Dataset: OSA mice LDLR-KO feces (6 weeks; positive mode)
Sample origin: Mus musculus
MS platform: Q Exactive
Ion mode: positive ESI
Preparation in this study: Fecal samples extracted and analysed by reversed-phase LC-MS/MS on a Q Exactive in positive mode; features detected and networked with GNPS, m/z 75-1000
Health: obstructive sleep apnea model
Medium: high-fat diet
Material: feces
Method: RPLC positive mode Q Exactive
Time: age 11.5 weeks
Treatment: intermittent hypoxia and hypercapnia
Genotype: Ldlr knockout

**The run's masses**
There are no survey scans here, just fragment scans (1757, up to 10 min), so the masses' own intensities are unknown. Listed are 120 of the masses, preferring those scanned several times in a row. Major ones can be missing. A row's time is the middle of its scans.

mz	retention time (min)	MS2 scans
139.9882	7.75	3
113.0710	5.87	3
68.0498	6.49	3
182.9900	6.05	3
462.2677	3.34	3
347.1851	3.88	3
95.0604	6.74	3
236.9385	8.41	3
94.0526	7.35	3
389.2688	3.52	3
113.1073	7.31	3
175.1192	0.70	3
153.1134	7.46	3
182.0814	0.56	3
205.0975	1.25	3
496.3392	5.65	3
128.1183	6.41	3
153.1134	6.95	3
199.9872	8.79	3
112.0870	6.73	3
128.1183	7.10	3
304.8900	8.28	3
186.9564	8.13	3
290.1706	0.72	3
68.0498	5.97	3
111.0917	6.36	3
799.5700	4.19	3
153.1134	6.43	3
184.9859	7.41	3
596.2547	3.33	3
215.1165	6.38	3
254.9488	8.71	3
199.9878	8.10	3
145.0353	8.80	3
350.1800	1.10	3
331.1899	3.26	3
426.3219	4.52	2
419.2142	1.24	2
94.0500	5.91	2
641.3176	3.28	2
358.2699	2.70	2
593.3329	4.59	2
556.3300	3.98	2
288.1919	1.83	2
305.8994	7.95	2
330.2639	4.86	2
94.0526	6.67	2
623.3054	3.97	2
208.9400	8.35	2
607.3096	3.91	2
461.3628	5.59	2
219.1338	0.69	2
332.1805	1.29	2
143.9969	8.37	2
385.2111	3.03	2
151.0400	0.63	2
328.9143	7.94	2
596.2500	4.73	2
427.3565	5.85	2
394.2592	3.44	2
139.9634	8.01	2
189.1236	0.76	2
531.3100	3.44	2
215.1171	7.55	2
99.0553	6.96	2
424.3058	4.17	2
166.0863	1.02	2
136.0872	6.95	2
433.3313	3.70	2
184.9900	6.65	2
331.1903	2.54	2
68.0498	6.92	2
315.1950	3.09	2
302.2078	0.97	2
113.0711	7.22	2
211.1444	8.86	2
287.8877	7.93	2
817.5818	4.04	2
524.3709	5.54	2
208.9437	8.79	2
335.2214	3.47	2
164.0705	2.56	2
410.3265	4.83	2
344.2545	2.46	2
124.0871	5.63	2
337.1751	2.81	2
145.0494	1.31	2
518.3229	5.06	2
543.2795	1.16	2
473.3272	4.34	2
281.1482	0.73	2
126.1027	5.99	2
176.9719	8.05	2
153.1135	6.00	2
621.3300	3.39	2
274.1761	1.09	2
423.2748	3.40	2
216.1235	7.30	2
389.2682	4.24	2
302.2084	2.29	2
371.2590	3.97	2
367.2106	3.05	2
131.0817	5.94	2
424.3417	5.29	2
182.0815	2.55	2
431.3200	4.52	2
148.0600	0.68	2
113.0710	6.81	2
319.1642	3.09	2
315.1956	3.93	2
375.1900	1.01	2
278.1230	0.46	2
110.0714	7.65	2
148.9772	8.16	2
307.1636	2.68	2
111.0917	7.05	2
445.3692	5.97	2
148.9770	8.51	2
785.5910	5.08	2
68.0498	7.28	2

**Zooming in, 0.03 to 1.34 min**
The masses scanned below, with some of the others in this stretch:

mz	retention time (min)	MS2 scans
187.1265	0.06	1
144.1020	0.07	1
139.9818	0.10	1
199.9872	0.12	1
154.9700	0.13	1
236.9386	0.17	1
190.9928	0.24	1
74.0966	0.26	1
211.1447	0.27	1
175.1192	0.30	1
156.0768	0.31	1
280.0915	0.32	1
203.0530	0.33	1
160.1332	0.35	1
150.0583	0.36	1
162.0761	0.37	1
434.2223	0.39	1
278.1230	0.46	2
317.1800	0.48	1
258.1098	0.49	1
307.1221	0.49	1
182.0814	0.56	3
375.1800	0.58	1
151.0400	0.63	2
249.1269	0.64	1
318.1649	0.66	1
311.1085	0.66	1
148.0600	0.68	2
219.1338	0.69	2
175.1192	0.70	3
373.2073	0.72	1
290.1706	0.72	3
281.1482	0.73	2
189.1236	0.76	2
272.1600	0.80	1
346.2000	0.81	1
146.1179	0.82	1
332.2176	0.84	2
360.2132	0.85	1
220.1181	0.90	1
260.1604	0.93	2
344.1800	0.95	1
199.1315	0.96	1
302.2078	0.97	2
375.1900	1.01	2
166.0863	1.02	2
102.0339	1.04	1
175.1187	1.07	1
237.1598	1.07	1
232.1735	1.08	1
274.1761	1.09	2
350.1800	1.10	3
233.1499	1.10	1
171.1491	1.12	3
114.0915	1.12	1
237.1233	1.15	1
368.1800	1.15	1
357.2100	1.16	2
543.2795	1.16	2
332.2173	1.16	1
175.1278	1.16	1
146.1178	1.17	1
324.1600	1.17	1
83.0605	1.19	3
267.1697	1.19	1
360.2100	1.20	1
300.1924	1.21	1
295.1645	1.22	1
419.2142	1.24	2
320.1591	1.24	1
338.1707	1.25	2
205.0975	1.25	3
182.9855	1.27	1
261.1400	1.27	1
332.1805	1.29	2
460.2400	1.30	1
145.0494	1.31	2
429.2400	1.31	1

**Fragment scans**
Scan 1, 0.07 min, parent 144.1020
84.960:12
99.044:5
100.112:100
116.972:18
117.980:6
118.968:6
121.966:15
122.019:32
The ion is C7H14NO2+. Estimated probability 0.98.
Assigned peaks:
- 99.044 C5H7O2+
- 100.112 C6H14N+

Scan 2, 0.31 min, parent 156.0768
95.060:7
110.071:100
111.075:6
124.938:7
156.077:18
C6H9N3O2, seen as [M+H]+. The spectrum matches histidine, NC(Cc1c[nH]cn1)C(=O)O (MSI level 2).
Assigned peaks:
- 95.060 C5H7N2+
- 110.071 C5H8N3+ histidine immonium
- 156.077 C6H10N3O2+ precursor

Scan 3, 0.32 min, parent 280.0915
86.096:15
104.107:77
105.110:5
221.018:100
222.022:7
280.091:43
Best structure, with high confidence: Glycero-3-phosphocholine, C[N+](C)(C)CCOP(=O)([O-])OCC(O)CO (C8H20NO6P, [M+Na]+). Estimated probability 0.98.
Assigned peaks:
- 86.096 C5H12N+
- 104.107 C5H14NO+ choline
- 221.018 C5H11NaO6P+ from *CCOP(=O)([O-])OCC(O)CO
- 280.091 C8H20NNaO6P+ precursor
Chance of each structure for C8H20NO6P [M+Na]+:
- Glycero-3-phosphocholine, C[N+](C)(C)CCOP(=O)([O-])OCC(O)CO (98%)
- none of these (2%)

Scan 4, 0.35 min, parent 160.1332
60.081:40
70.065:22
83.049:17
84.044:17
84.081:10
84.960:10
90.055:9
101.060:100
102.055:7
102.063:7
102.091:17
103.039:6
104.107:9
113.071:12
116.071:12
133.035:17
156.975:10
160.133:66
The ion is C8H18NO2+. Estimated probability 1.00.
Assigned peaks:
- 60.081 C3H10N+
- 70.065 C4H8N+
- 83.049 C5H7O+
- 84.044 C4H6NO+
- 84.081 C5H10N+
- 90.055 C3H8NO2+
- 101.060 C5H9O2+
- 102.055 C4H8NO2+
- 102.091 C5H12NO+
- 104.107 C5H14NO+
- 116.071 C5H10NO2+
- 160.133 C8H18NO2+ precursor

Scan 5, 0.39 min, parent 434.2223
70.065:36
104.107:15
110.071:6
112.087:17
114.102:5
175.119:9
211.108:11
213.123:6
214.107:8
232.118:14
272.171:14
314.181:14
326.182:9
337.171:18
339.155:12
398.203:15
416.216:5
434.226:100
C17H32N5O8+; most likely C17H31N5O8 as [M+H]+. No structure assigned. Estimated probability 0.97.
Assigned peaks:
- 70.065 C4H8N+
- 104.107 C5H14NO+
- 110.071 C5H8N3+
- 112.087 C5H10N3+
- 114.102 C5H12N3+
- 175.119 C6H15N4O2+
- 211.108 C10H15N2O3+
- 213.123 C10H17N2O3+
- 272.171 C11H22N5O3+
- 337.171 C12H25N4O7+
- 339.155 C16H23N2O6+
- 398.203 C17H28N5O6+
- 416.216 C17H30N5O7+
- 434.226 C17H32N5O8+ precursor

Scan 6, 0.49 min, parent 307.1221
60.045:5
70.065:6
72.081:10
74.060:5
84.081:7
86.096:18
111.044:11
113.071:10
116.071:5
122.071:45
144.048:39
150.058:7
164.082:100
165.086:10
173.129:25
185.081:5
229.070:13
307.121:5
C14H19N4O2S+; most likely C14H19N4O2S as [M]+. No structure assigned. Estimated probability 0.95. Likely class: Diazines.
Assigned peaks:
- 60.045 C2H6NO+
- 70.065 C4H8N+
- 72.081 C4H10N+
- 74.060 C3H8NO+
- 84.081 C5H10N+
- 86.096 C5H12N+
- 111.044 C6H7O2+
- 113.071 C5H9N2O+
- 116.071 C5H10NO2+
- 122.071 C6H8N3+
- 144.048 C6H10NOS+
- 150.058 C5H12NO2S+
- 164.082 C8H10N3O+
- 185.081 C10H9N4+
- 229.070 C11H9N4O2+
- 307.121 C14H19N4O2S+ precursor
Chance of each structure for C14H19N4O2S [M]+:
- CC(=O)Nc1nc(C)ncc1C[n+]1csc(CCO)c1C (in silico) (20%)
- CC(=O)OCCc1sc[n+](Cc2cnc(C)nc2N)c1C (7%)
- none of these (73%)

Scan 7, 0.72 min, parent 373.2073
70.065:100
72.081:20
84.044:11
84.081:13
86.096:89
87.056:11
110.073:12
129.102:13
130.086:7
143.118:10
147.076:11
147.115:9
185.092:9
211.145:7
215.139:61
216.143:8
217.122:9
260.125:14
C16H29N4O6+; most likely C16H28N4O6 as [M+H]+. No structure assigned. Estimated probability 0.91.
Assigned peaks:
- 70.065 C4H8N+
- 72.081 C4H10N+
- 84.044 C4H6NO+
- 84.081 C5H10N+
- 86.096 C5H12N+
- 87.056 C3H7N2O+
- 129.102 C6H13N2O+
- 130.086 C6H12NO2+
- 143.118 C7H15N2O+
- 147.076 C5H11N2O3+
- 185.092 C8H13N2O3+
- 211.145 C11H19N2O2+
- 215.139 C10H19N2O3+
- 217.122 C14H17O2+
- 260.125 C10H18N3O5+

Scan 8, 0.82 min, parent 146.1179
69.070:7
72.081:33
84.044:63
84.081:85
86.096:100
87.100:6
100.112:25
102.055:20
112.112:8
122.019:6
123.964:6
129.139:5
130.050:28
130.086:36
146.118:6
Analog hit: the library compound | CC(O)CNC(C)C(=O)O | [M+H]+ | delta -1.9793 | +CH2 -O. Likely C7H15NO2, observed as [M+H]+. The scaffold is a hypothesis.
Assigned peaks:
- 72.081 C4H10N+
- 84.044 C4H6NO+
- 84.081 C5H10N+
- 86.096 C5H12N+
- 100.112 C6H14N+
- 102.055 C4H8NO2+
- 130.086 C6H12NO2+
- 146.118 C7H16NO2+ precursor

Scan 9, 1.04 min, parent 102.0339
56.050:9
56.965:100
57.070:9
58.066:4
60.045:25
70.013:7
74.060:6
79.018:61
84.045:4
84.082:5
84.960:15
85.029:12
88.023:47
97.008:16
Low-mass fragments fit 85.029 C4H5O2+.

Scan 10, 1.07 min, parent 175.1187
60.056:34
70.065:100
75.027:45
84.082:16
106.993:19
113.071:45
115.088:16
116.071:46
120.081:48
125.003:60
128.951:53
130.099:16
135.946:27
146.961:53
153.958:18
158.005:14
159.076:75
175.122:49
The ion is C6H15N4O2+. A better scan would help confirm this. Much of the strong signal is not assigned to this ion.

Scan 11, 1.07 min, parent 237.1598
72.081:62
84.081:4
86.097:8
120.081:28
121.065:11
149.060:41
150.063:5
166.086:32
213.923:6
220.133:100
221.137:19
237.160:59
[M+H]+ of C13H20N2O2; best candidate, uncertain: N-(4-aminobutyl)-3-(4-hydroxyphenyl)propanimidic acid, NCCCCNC(=O)CCc1ccc(O)cc1. Estimated probability 0.61.
Assigned peaks:
- 72.081 C4H10N+
- 84.081 C5H10N+
- 86.097 C5H12N+
- 120.081 C8H10N+
- 121.065 C8H9O+
- 149.060 C9H9O2+
- 166.086 C9H12NO2+
- 220.133 C13H18NO2+
- 237.160 C13H21N2O2+ precursor
Chance of each structure for C13H20N2O2 [M+H]+:
- N-(4-aminobutyl)-3-(4-hydroxyphenyl)propanimidic acid, NCCCCNC(=O)CCc1ccc(O)cc1 (61%)
- N-(4-aminobutyl)-3-(2-hydroxyphenyl)propanamide, NCCCCNC(=O)CCc1ccccc1O (5%)
- none of these (34%)

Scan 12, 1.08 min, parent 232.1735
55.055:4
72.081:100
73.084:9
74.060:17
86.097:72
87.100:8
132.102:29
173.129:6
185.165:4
Tentative formulas, best first: C12H26NOS+, score 0.50. The first would be C12H25NOS as [M+H]+. Under C12H26NOS+: fragments: 86.097 C5H12N+, 74.060 C3H8NO+, 72.081 C4H10N+, 55.055 C4H7+.

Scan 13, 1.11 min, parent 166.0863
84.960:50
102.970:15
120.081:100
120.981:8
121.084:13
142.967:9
[M+H]+ of C9H11NO2, probably Phenylalanine, NC(Cc1ccccc1)C(=O)O. Estimated probability 0.82.
Assigned peaks:
- 120.081 C8H10N+ phenylalanine immonium
Chance of each structure for C9H11NO2 [M+H]+:
- Phenylalanine, NC(Cc1ccccc1)C(=O)O (82%)
- none of these (18%)

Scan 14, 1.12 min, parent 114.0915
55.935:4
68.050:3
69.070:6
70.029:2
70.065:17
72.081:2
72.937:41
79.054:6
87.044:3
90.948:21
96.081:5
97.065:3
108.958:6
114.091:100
The ion is C6H12NO+.

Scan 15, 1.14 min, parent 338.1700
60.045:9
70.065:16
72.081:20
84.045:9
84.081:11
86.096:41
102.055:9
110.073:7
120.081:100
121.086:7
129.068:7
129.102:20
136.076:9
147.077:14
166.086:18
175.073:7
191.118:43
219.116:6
[M+H]+ of C16H23N3O5; a weak lead is Thr-Ala-Phe, CC(NC(=O)C(N)C(C)O)C(=O)NC(Cc1ccccc1)C(=O)O or something close to it. Estimated probability 0.51.
Assigned peaks:
- 60.045 C2H6NO+
- 70.065 C4H8N+
- 72.081 C4H10N+
- 84.045 C4H6NO+
- 84.081 C5H10N+
- 86.096 C5H12N+
- 102.055 C4H8NO2+
- 120.081 C8H10N+
- 129.102 C6H13N2O+
- 136.076 C8H10NO+
- 147.077 C5H11N2O3+
- 166.086 C9H12NO2+
- 191.118 C11H15N2O+

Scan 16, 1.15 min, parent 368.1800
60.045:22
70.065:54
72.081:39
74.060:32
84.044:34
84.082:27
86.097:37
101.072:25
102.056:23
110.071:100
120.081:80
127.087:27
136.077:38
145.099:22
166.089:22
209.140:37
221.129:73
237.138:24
C15H27N3NaO6+; most likely C15H27N3O6 as [M+Na]+. No structure assigned. Another ion of the same compound would help confirm this. Estimated probability 0.80.
Assigned peaks:
- 60.045 C2H6NO+
- 70.065 C4H8N+
- 72.081 C4H10N+
- 74.060 C3H8NO+
- 84.044 C4H6NO+
- 84.082 C5H10N+
- 86.097 C5H12N+
- 101.072 C4H9N2O+
- 102.056 C4H8NO2+
- 110.071 C5H8N3+
- 120.081 C8H10N+
- 127.087 C6H11N2O+
- 209.140 C9H21O5+
- 221.129 C12H17N2O2+

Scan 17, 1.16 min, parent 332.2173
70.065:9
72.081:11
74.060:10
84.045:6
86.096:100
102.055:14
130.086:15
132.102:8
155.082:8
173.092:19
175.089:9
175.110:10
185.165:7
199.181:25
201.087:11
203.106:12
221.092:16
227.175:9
[M+H]+ of C15H29N3O5; a weak lead is Leu-Ser-Ile, CCC(C)C(NC(=O)C(CO)NC(=O)C(N)CC(C)C)C(=O)O or something close to it. Estimated probability 0.52.
Assigned peaks:
- 70.065 C4H8N+
- 72.081 C4H10N+
- 74.060 C3H8NO+
- 84.045 C4H6NO+
- 86.096 C5H12N+
- 102.055 C4H8NO2+
- 130.086 C6H12NO2+
- 132.102 C6H14NO2+
- 155.082 C7H11N2O2+
- 173.092 C7H13N2O3+
- 185.165 C10H21N2O+
- 199.181 C11H23N2O+
- 201.087 C8H13N2O4+
- 203.106 C13H15O2+
- 227.175 C12H23N2O2+

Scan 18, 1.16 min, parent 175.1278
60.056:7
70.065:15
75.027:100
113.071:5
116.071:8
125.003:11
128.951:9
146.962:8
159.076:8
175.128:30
Tentative composition C8H19N2S+. Estimated probability 0.72.
Assigned peaks:
- 70.065 C4H8N+
- 75.027 C3H7S+
- 175.128 C8H19N2S+ precursor

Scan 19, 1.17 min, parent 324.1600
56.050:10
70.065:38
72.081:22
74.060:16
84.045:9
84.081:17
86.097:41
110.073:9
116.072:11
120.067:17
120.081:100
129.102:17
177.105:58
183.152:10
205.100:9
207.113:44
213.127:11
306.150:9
Tentative composition C12H26N3O5S+. Another ion of the same compound would help confirm this. Estimated probability 0.73.
Assigned peaks:
- 56.050 C3H6N+
- 70.065 C4H8N+
- 72.081 C4H10N+
- 74.060 C3H8NO+
- 84.045 C4H6NO+
- 84.081 C5H10N+
- 86.097 C5H12N+
- 120.081 C8H10N+
- 129.102 C6H13N2O+
- 177.105 C7H17N2OS+
- 205.100 C8H17N2O2S+
- 207.113 C11H15N2O2+
- 306.150 C12H24N3O4S+

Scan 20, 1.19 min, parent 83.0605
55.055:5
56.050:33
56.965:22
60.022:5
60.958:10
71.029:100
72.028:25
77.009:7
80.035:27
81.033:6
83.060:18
Tentative composition C4H7N2+. A better scan would help confirm this. Much of the strong signal is not assigned to this ion.

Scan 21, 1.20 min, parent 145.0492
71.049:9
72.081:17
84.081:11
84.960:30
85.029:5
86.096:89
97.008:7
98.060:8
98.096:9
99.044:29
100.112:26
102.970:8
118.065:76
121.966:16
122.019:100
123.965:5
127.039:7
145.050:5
Mass differences fit CH2O2 to 99.044. Low-mass fragments fit 85.029 C4H5O2+.

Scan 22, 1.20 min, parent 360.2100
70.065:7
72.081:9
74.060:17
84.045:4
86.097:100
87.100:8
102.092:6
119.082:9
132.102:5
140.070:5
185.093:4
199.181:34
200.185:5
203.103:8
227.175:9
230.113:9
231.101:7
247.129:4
[M+H]+ of C16H29N3O6; a weak lead is Leu-Asp-Ile, CCC(C)C(NC(=O)C(CC(=O)O)NC(=O)C(N)CC(C)C)C(=O)O or something close to it. Estimated probability 0.51.
Assigned peaks:
- 70.065 C4H8N+
- 72.081 C4H10N+
- 74.060 C3H8NO+
- 84.045 C4H6NO+
- 86.097 C5H12N+
- 102.092 C5H12NO+
- 119.082 C4H11N2O2+
- 132.102 C6H14NO2+
- 140.070 C7H10NO2+
- 185.093 C8H13N2O3+
- 199.181 C11H23N2O+
- 203.103 C8H15N2O4+
- 227.175 C12H23N2O2+
- 230.113 C9H16N3O4+
- 231.101 C14H15O3+
- 247.129 C10H19N2O5+

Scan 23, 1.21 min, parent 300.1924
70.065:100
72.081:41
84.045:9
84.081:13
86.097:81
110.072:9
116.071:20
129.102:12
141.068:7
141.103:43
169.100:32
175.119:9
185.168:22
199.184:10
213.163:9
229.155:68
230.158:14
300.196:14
[M+H]+ of C14H25N3O4; a weak lead is Ala-Pro-Ile, CCC(C)C(NC(=O)C1CCCN1C(=O)C(C)N)C(=O)O or something close to it. Estimated probability 0.51.
Assigned peaks:
- 70.065 C4H8N+
- 72.081 C4H10N+
- 84.045 C4H6NO+
- 84.081 C5H10N+
- 86.097 C5H12N+
- 110.072 C5H8N3+
- 116.071 C5H10NO2+
- 129.102 C6H13N2O+
- 141.103 C7H13N2O+
- 229.155 C11H21N2O3+
Chance of each structure for C14H25N3O4 [M+H]+:
- Ala-Pro-Ile, CCC(C)C(NC(=O)C1CCCN1C(=O)C(C)N)C(=O)O (11%)
- Ala-Pro-Leu, CC(C)CC(NC(=O)C1CCCN1C(=O)C(C)N)C(=O)O (5%)
- none of these (84%)

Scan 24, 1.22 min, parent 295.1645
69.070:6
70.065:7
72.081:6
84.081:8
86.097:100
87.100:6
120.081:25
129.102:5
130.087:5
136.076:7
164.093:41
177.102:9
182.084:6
C15H23N2O4+; most likely C15H22N2O4 as [M+H]+. No structure assigned. Estimated probability 1.00. Likely class: Carboxylic acids and derivatives.
Assigned peaks:
- 69.070 C5H9+
- 70.065 C4H8N+
- 72.081 C4H10N+
- 84.081 C5H10N+
- 86.097 C5H12N+
- 120.081 C8H10N+
- 129.102 C6H13N2O+
- 130.087 C6H12NO2+
- 136.076 C8H10NO+
- 164.093 C6H14NO4+
- 177.102 C10H13N2O+
Chance of each structure for C15H22N2O4 [M+H]+:
- Ile-Tyr, CCC(C)C(N)C(=O)NC(Cc1ccc(O)cc1)C(=O)O (27%)
- H-Leu-Tyr-OH, CC(C)CC(N)C(=O)NC(Cc1ccc(O)cc1)C(=O)O (11%)
- none of these (62%)

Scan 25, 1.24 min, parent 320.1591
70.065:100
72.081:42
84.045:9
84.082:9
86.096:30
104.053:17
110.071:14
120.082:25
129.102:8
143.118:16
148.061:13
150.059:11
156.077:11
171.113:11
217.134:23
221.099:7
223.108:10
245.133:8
Tentative composition C16H22N3O4+. Another ion of the same compound would help confirm this. Estimated probability 0.58.
Assigned peaks:
- 70.065 C4H8N+
- 72.081 C4H10N+
- 84.045 C4H6NO+
- 84.082 C5H10N+
- 86.096 C5H12N+
- 110.071 C5H8N3+
- 129.102 C6H13N2O+
- 143.118 C7H15N2O+
- 148.061 C5H10NO4+
- 156.077 C6H10N3O2+
- 171.113 C8H15N2O2+
- 217.134 C13H17N2O+
- 223.108 C11H15N2O3+

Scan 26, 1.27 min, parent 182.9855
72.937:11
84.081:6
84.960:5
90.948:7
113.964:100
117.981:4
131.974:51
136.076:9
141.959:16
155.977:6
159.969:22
Reads as inorganic or metal-containing ion. Estimated probability 0.80.

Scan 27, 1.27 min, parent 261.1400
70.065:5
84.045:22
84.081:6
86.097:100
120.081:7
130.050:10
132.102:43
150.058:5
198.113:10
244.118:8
Low-mass fragments fit 120.081 C8H10N+, 86.097 C5H12N+, 84.081 C5H10N+, 84.045 C4H6NO+, 70.065 C4H8N+. Often a marker: 86.097 (leucine or isoleucine immonium), 84.045 (glutamate or glutamine fragment); isomers are possible.

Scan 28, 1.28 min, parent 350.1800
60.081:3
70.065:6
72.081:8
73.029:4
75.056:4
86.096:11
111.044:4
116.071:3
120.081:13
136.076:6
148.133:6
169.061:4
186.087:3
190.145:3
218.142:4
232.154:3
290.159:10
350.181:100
Tentative composition C15H28NO8+. Estimated probability 0.64.
Assigned peaks:
- 60.081 C3H10N+
- 70.065 C4H8N+
- 72.081 C4H10N+
- 73.029 C3H5O2+
- 86.096 C5H12N+
- 111.044 C6H7O2+
- 116.071 C5H10NO2+
- 120.081 C8H10N+
- 136.076 C8H10NO+
- 148.133 C7H18NO2+
- 190.145 C9H20NO3+
- 232.154 C11H22NO4+
- 290.159 C13H24NO6+
- 350.181 C15H28NO8+ precursor

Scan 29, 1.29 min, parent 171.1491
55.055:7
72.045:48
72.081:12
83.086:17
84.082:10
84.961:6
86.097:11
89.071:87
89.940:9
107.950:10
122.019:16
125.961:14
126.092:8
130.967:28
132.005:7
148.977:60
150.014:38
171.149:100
[M+H]+ of C9H18N2O; a weak lead is 3-Cyclohexyl-1,1-dimethylurea, CN(C)C(=O)NC1CCCCC1 or something close to it. Estimated probability 0.61.
Assigned peaks:
- 55.055 C4H7+
- 72.045 C3H6NO+
- 72.081 C4H10N+
- 83.086 C6H11+
- 84.082 C5H10N+
- 86.097 C5H12N+
- 89.071 C3H9N2O+
- 126.092 C7H12NO+
- 171.149 C9H19N2O+ precursor
Chance of each structure for C9H18N2O [M+H]+:
- 3-Cyclohexyl-1,1-dimethylurea, CN(C)C(=O)NC1CCCCC1 (33%)
- none of these (67%)

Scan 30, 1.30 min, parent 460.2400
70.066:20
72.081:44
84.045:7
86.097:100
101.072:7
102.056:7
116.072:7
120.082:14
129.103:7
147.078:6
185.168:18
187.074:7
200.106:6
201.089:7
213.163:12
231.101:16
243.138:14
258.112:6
C19H34N5O8+; most likely C19H33N5O8 as [M+H]+. No structure assigned. Estimated probability 0.83.
Assigned peaks:
- 70.066 C4H8N+
- 72.081 C4H10N+
- 84.045 C4H6NO+
- 86.097 C5H12N+
- 101.072 C4H9N2O+
- 102.056 C4H8NO2+
- 116.072 C5H10NO2+
- 129.103 C6H13N2O+
- 213.163 C16H21+
- 231.101 C14H15O3+
- 243.138 C16H19O2+

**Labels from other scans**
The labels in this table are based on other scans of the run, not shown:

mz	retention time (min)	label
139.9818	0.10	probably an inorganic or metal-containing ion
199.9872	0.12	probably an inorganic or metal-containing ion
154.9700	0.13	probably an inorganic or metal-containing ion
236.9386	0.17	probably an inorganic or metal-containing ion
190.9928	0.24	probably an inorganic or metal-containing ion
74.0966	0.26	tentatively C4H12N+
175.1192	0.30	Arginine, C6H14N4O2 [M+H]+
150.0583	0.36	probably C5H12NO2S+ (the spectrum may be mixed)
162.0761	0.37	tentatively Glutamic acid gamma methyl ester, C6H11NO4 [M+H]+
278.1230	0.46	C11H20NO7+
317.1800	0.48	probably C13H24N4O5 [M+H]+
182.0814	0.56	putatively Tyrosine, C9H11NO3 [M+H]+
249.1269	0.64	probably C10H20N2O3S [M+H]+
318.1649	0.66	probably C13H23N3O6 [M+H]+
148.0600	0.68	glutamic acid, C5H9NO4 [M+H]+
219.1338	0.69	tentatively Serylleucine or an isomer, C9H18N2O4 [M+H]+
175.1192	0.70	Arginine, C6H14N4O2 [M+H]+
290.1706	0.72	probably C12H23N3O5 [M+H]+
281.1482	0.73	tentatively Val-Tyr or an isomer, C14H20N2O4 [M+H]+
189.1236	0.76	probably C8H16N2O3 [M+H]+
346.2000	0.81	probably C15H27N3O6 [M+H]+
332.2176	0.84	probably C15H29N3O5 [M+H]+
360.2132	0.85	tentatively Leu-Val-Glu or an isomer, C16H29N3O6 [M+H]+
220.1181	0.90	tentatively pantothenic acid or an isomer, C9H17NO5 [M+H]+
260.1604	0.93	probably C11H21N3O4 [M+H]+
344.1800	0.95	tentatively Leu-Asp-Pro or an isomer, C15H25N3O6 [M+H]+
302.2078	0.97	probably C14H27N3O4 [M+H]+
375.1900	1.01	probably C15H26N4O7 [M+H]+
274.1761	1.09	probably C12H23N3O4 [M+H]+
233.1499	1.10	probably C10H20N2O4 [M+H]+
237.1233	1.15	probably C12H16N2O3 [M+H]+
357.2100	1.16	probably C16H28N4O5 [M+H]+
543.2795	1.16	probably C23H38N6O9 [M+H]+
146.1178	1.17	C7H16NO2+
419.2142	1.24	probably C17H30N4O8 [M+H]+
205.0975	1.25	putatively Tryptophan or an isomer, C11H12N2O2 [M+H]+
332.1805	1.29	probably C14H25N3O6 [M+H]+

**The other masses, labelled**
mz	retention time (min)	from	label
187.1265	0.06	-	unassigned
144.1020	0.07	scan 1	C7H14NO2+
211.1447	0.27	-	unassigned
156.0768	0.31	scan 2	putatively histidine, C6H9N3O2 [M+H]+
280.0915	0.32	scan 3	Glycero-3-phosphocholine, C8H20NO6P [M+Na]+
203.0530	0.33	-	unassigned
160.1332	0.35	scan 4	C8H18NO2+
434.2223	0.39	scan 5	probably C17H31N5O8 [M+H]+
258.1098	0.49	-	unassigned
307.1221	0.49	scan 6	probably C14H19N4O2S [M]+
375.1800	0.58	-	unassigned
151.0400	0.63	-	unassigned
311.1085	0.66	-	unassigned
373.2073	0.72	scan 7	probably C16H28N4O6 [M+H]+
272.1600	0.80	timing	probably [M+H-H2O]+ of the molecule that gives 290.1706 (C12H23N3O5)
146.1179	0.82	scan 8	probably C7H15NO2 [M+H]+
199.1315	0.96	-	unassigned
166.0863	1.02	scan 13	likely Phenylalanine, C9H11NO2 [M+H]+
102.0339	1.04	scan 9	unassigned
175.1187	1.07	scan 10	probably C6H15N4O2+ (the spectrum may be mixed)
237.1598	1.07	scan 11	tentatively N-(4-aminobutyl)-3-(4-hydroxyphenyl)propanimidic acid, C13H20N2O2 [M+H]+
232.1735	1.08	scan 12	unassigned
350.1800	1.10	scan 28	tentatively C15H28NO8+
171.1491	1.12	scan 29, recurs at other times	tentatively 3-Cyclohexyl-1,1-dimethylurea or an isomer, C9H18N2O [M+H]+ (perhaps background, or a peak's tail)
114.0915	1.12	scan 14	probably C6H12NO+
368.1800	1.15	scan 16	probably C15H27N3O6 [M+Na]+
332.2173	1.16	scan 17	tentatively Leu-Ser-Ile or an isomer, C15H29N3O5 [M+H]+
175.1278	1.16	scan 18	tentatively C8H19N2S+
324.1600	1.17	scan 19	tentatively C12H26N3O5S+
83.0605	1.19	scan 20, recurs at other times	tentatively C4H7N2+ (the spectrum may be mixed) (perhaps background, or a peak's tail)
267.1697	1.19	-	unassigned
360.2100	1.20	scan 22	tentatively Leu-Asp-Ile or an isomer, C16H29N3O6 [M+H]+
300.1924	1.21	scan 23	tentatively Ala-Pro-Ile or an isomer, C14H25N3O4 [M+H]+
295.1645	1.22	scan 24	probably C15H22N2O4 [M+H]+
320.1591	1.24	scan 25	tentatively C16H22N3O4+
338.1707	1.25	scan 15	tentatively Thr-Ala-Phe or an isomer, C16H23N3O5 [M+H]+
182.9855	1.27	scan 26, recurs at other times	probably an inorganic or metal-containing ion (perhaps background, or a peak's tail)
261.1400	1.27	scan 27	unassigned
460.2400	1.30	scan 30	probably C19H33N5O8 [M+H]+
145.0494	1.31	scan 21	unassigned
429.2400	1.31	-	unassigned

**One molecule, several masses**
- At 0.72 min, 2 masses probably come from one molecule, C12H23N3O5: 290.1706 [M+H]+ and 272.1600 [M+H-H2O]+.